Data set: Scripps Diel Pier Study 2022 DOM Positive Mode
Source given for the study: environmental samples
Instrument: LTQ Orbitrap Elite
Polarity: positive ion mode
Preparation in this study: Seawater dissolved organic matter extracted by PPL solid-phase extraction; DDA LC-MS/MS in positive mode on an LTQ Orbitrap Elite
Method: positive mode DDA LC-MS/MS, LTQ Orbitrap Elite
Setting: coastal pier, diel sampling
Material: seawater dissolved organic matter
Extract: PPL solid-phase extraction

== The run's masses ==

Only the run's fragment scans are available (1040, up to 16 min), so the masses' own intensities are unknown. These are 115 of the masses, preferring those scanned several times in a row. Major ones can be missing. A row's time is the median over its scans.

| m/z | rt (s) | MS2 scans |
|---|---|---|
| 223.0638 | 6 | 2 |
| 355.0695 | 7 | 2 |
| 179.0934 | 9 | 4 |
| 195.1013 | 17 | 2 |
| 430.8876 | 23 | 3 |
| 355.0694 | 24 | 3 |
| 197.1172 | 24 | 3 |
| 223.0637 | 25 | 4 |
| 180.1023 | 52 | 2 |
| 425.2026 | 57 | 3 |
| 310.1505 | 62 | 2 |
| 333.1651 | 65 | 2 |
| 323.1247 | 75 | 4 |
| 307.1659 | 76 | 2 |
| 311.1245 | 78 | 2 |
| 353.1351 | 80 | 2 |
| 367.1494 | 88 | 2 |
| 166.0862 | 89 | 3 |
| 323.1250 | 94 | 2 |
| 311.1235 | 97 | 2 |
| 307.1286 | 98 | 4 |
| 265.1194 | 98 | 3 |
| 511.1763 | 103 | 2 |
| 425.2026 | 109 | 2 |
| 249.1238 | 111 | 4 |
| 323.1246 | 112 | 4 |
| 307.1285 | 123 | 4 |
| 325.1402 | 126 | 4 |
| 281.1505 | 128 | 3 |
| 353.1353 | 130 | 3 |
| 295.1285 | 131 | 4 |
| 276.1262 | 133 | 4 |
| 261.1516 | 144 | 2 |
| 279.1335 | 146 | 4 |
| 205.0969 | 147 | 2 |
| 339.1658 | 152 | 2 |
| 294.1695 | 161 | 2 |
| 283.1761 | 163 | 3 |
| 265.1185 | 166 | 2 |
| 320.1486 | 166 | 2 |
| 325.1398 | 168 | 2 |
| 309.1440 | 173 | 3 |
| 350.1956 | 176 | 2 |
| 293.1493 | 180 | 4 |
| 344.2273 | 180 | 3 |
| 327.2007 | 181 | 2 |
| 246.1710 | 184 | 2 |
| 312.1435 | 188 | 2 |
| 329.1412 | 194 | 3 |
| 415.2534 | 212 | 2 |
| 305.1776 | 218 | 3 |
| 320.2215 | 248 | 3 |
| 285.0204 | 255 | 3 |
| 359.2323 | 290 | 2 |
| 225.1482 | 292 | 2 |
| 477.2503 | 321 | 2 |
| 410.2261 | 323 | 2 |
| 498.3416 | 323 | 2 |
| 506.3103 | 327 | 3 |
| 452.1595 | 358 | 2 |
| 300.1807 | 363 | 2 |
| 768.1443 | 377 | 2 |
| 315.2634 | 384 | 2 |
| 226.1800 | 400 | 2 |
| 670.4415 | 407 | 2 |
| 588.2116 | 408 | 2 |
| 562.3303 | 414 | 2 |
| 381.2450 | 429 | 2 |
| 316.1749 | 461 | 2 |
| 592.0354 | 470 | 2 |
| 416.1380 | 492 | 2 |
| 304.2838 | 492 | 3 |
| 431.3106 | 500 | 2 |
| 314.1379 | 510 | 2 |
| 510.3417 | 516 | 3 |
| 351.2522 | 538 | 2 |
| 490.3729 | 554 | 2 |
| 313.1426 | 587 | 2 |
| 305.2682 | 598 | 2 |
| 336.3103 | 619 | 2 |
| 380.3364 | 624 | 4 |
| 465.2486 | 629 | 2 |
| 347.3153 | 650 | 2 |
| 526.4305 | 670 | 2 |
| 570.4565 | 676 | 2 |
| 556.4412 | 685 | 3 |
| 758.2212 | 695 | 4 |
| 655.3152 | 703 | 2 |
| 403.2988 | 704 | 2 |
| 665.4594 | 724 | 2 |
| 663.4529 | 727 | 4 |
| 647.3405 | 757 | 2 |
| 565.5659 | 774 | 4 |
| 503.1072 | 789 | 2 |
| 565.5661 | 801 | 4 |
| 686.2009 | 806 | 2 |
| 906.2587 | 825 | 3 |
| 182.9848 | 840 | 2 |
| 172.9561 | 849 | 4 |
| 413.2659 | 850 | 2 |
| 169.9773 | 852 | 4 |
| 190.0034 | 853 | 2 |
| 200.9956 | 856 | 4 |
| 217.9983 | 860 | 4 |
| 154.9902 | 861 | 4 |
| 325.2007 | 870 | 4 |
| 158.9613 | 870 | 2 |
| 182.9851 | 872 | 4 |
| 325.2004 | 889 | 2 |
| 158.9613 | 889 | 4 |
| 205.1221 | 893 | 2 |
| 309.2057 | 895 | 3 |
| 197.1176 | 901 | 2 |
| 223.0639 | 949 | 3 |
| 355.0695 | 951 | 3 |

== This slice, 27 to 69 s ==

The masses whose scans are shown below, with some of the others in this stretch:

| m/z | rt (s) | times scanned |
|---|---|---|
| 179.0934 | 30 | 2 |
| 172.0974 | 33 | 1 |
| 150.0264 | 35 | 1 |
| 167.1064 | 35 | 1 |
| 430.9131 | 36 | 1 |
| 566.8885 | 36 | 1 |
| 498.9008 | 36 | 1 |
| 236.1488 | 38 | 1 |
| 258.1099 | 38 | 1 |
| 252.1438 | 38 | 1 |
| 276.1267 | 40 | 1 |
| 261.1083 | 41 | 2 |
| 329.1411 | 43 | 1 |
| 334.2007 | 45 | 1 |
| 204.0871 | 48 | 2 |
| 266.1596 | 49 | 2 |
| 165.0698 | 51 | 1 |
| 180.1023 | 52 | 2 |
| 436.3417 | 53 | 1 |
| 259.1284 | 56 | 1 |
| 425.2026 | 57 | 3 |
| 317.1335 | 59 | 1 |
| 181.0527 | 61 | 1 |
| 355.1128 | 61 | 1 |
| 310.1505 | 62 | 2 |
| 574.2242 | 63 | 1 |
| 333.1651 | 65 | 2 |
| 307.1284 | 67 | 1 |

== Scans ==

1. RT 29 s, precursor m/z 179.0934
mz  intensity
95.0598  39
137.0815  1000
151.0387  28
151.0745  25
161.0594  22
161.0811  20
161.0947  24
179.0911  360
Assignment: Precursor loses C2H2O to 137.0815. Small ions: 137.0815 C6H9N4+.

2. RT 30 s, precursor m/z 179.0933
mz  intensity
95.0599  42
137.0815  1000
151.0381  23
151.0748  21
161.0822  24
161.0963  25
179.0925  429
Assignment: Ion C8H11N4O+, likely [M+H]+ of C8H10N4O; structure open.
Peak formulas, by exact mass:
- 179.0925 C8H11N4O+ precursor
- 137.0815 C6H9N4+ loss of C2H2O
- 95.0599 C5H7N2+ loss of C3H4N2O

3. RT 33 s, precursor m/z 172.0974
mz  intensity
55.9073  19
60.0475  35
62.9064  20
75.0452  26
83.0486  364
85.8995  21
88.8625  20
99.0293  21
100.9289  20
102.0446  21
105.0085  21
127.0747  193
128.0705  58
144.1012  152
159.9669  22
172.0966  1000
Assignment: Ion C8H14NO3+, likely [M+H]+ of C8H13NO3; structure open.
Chance of each structure for C8H13NO3 [M+H]+:
- 1,4-dioxa-8-azaspiro[4.5]decane-8-carbaldehyde, O=CN1CCC2(CC1)OCCO2, p=0.35
- 1,4-dioxa-9-azaspiro[4.5]decane-9-carbaldehyde, O=CN1CCCC2(C1)OCCO2, p=0.07
- other, p=0.58
Peak formulas, by exact mass:
- 172.0966 C8H14NO3+ precursor
- 144.1012 C7H14NO2+ loss of CO
- 128.0705 C6H10NO2+ loss of C2H4O
- 127.0747 C7H11O2+ loss of CH3NO
- 83.0486 C5H7O+ loss of C3H7NO2

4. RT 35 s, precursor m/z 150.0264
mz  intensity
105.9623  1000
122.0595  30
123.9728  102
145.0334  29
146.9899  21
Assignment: Reads as inorganic or metal-containing ion.

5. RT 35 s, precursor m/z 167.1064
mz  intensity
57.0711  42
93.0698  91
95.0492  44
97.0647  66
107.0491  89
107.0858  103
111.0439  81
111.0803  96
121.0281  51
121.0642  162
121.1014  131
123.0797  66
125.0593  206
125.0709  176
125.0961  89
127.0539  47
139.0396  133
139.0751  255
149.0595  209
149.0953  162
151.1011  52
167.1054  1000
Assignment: Ion C10H15O2+, likely [M+H]+ of C10H14O2; structure open.
Peak formulas, by exact mass:
- 167.1054 C10H15O2+ precursor
- 149.0953 C10H13O+ loss of H2O
- 139.0751 C8H11O2+ loss of C2H4
- 125.0961 C8H13O+ loss of C2H2O
- 125.0593 C7H9O2+ loss of C3H6
- 123.0797 C8H11O+ loss of C2H4O
- 121.1014 C9H13+ loss of CH2O2
- 121.0642 C8H9O+ loss of C2H6O
- 111.0803 C7H11O+ loss of C3H4O
- 111.0439 C6H7O2+ loss of C4H8
- 107.0858 C8H11+ loss of C2H4O2
- 107.0491 C7H7O+ loss of C3H8O
- 97.0647 C6H9O+ loss of C4H6O
- 95.0492 C6H7O+ loss of C4H8O
- 93.0698 C7H9+ loss of C3H6O2

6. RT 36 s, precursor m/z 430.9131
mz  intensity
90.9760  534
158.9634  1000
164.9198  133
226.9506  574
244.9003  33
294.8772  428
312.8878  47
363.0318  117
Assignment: Reads as salt cluster ion.

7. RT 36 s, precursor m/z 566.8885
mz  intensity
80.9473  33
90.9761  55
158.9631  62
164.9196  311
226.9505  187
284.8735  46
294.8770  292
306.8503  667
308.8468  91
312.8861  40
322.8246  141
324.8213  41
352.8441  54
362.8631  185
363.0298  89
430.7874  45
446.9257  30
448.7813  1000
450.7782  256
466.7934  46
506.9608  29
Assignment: Reads as salt cluster ion.

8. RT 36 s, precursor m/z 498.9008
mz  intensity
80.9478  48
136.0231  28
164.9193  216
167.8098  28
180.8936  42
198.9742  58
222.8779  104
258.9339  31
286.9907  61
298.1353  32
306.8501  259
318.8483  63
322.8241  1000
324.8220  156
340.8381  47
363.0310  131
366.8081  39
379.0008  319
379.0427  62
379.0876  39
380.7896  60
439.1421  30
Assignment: Reads as salt cluster ion.

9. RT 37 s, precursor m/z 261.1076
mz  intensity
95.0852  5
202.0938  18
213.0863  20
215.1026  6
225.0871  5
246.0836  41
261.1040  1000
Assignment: Precursor loses CH2O2 to 215.1026. Small ions: 95.0852 C7H11+.

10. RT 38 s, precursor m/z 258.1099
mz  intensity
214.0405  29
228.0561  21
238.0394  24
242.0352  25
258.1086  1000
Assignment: Best ion formula, uncertain: C8H21NO6P+. A better scan would help confirm this.

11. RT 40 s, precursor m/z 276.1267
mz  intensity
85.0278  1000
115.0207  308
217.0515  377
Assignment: Best ion formula, uncertain: C12H22NO4S+.
Peak formulas, by exact mass:
- 217.0515 C9H13O4S+ loss of C3H9N
- 115.0207 C5H7OS+
- 85.0278 C4H5O2+

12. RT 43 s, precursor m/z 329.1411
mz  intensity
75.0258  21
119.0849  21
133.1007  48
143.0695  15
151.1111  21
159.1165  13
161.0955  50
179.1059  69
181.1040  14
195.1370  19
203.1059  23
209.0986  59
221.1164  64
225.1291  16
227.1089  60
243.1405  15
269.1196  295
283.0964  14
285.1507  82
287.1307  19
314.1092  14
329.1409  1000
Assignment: Precursor loses CO2 to 285.1507, C2H4O2 to 269.1196. Candidate ion formulas, none certain: C16H25O5S+, score 0.90. Assuming C16H25O5S+: peaks explained: 287.1307 C14H23O4S+, 285.1507 C15H25O3S+, 269.1196 C14H21O3S+, 243.1405 C13H23O2S+, 227.1089 C12H19O2S+, 225.1291 C13H21OS+, 221.1164 C13H17O3+, 209.0986 C12H17OS+, 203.1059 C13H15O2+, 195.1370 C12H19O2+, 181.1040 C11H17S+, 179.1059 C11H15O2+, 161.0955 C11H13O+, 159.1165 C12H15+, 151.1111 C10H15O+, 143.0695 C7H11O3+, 133.1007 C10H13+, 119.0849 C9H11+, 75.0258 C3H7S+.

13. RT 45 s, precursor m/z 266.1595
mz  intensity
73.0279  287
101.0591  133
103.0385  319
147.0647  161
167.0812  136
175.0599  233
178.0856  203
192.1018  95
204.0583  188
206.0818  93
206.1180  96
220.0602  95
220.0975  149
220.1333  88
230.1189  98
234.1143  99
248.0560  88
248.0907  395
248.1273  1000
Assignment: Small ions: 167.0812 C8H11N2O2+, 147.0647 C6H11O4+, 103.0385 C4H7O3+, 101.0591 C5H9O2+, 73.0279 C3H5O2+.

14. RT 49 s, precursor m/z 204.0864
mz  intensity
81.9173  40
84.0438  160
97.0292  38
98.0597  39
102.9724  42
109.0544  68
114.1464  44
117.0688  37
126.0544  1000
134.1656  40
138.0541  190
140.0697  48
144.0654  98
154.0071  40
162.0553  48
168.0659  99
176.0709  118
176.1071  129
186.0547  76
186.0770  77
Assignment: Candidate ion formulas, none certain: C8H14NO5+, score 0.72. Assuming C8H14NO5+: assigned ions: 144.0654 C6H10NO3+, 140.0697 C7H10NO2+, 138.0541 C7H8NO2+, 126.0544 C6H8NO2+, 84.0438 C4H6NO+. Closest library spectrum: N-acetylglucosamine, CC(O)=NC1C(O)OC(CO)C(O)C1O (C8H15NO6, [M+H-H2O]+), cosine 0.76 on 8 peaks; too weak to name it.

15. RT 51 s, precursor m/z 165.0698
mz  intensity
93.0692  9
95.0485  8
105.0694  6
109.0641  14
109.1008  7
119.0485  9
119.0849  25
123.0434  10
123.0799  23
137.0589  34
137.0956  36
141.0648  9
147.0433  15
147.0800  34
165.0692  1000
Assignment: No confident match or formula.

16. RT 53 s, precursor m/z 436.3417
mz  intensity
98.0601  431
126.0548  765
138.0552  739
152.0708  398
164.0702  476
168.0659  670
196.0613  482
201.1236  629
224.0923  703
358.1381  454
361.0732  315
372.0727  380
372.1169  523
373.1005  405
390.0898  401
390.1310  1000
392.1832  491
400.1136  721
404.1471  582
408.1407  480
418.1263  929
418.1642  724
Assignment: Best ion formula, uncertain: C26H46NO4+.

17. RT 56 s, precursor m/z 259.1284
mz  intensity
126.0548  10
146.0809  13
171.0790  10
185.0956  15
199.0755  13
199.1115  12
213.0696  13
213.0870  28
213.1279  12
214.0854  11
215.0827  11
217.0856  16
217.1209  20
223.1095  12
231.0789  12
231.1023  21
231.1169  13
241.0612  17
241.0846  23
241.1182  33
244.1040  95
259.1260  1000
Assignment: Precursor loses H2O to 241.1182, C2H6O to 213.0870. Small ions: 146.0809 C6H12NO3+, 126.0548 C6H8NO2+.

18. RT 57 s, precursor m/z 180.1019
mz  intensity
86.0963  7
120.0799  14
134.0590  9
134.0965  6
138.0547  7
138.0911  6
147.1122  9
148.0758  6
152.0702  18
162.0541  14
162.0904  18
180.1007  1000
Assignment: Ion C10H14NO2+, likely [M+H]+ of C10H13NO2; structure open.
Peak formulas, by exact mass:
- 180.1007 C10H14NO2+ precursor
- 162.0904 C10H12NO+ loss of H2O
- 152.0702 C8H10NO2+ loss of C2H4
- 148.0758 C9H10NO+ loss of CH4O
- 138.0911 C8H12NO+ loss of C2H2O
- 138.0547 C7H8NO2+ loss of C3H6
- 134.0965 C9H12N+ loss of CH2O2
- 134.0590 C8H8NO+ loss of C2H6O
- 120.0799 C8H10N+ loss of C2H4O2

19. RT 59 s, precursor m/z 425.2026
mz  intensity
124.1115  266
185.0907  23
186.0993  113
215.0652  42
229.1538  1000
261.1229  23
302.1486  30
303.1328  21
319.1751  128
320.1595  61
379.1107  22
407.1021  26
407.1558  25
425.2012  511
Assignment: Candidate ion formulas, none certain: C19H29N4O7+, score 0.88. The first would be C19H28N4O7 as [M+H]+. Assuming C19H29N4O7+: assigned ions: 320.1595 C16H22N3O4+, 319.1751 C16H23N4O3+, 229.1538 C11H21N2O3+, 215.0652 C8H11N2O5+, 124.1115 C8H14N+.

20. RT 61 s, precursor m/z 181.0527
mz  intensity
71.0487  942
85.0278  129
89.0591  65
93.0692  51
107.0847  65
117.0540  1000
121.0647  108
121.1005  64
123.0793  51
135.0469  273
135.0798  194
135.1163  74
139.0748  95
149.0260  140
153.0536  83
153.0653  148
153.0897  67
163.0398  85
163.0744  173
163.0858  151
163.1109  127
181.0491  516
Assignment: Precursor loses CH4O to 149.0260, CH2O2 to 135.0469. Candidate ion formulas, none certain: C6H13O4S+, score 0.75. The first would be C6H12O4S as [M+H]+. Assuming C6H13O4S+: fragments: 149.0260 C5H9O3S+, 135.0469 C5H11O2S+, 117.0540 C5H9O3+, 89.0591 C4H9O2+, 85.0278 C4H5O2+, 71.0487 C4H7O+.

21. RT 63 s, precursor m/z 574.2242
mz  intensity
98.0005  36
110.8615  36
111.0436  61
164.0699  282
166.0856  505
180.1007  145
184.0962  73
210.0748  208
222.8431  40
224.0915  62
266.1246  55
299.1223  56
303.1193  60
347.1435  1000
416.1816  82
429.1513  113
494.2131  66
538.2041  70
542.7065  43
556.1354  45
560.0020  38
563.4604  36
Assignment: Small ions: 166.0856 C9H12NO2+, 111.0436 C6H7O2+.

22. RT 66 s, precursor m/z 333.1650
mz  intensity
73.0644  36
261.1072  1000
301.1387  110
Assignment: Precursor loses CH4O to 301.1387. Candidate ion formulas, none certain: C14H25N2O7+, score 0.71. The first would be C14H24N2O7 as [M+H]+. Assuming C14H25N2O7+: fragment formulas: 301.1387 C13H21N2O6+, 261.1072 C10H17N2O6+.

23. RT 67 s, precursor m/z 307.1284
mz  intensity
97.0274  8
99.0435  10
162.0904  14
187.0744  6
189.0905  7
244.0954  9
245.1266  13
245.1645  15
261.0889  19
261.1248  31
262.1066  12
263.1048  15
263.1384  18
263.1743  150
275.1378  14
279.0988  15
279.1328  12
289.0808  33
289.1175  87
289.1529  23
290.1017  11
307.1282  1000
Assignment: Best ion formula, uncertain: C15H19N2O5+.

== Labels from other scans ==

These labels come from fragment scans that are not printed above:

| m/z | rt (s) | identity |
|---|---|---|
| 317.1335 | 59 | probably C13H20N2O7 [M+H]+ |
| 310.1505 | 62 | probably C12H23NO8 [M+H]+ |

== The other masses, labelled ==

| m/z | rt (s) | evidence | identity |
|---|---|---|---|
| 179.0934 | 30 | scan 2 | probably C8H10N4O [M+H]+ |
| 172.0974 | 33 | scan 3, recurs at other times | probably C8H13NO3 [M+H]+ (perhaps background, or a peak's tail) |
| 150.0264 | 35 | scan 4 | probably an inorganic or metal-containing ion |
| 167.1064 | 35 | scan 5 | probably C10H14O2 [M+H]+ |
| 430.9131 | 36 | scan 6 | probably a salt cluster ion |
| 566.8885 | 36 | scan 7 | probably a salt cluster ion |
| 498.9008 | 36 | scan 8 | probably a salt cluster ion |
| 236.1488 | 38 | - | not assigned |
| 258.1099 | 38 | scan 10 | tentatively C8H21NO6P+ |
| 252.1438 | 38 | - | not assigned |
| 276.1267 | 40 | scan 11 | tentatively C12H22NO4S+ |
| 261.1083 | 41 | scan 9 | not assigned |
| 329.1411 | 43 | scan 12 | not assigned |
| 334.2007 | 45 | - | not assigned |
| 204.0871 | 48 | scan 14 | not assigned |
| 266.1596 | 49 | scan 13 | not assigned |
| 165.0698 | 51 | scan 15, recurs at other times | not assigned (perhaps background, or a peak's tail) |
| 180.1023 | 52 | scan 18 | probably C10H13NO2 [M+H]+ |
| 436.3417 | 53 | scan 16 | tentatively C26H46NO4+ |
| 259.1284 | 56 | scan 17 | not assigned |
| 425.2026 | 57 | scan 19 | not assigned |
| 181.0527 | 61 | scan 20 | not assigned |
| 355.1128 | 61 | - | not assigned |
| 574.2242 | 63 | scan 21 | not assigned |
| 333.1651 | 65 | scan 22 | not assigned |
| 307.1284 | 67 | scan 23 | tentatively C15H19N2O5+ |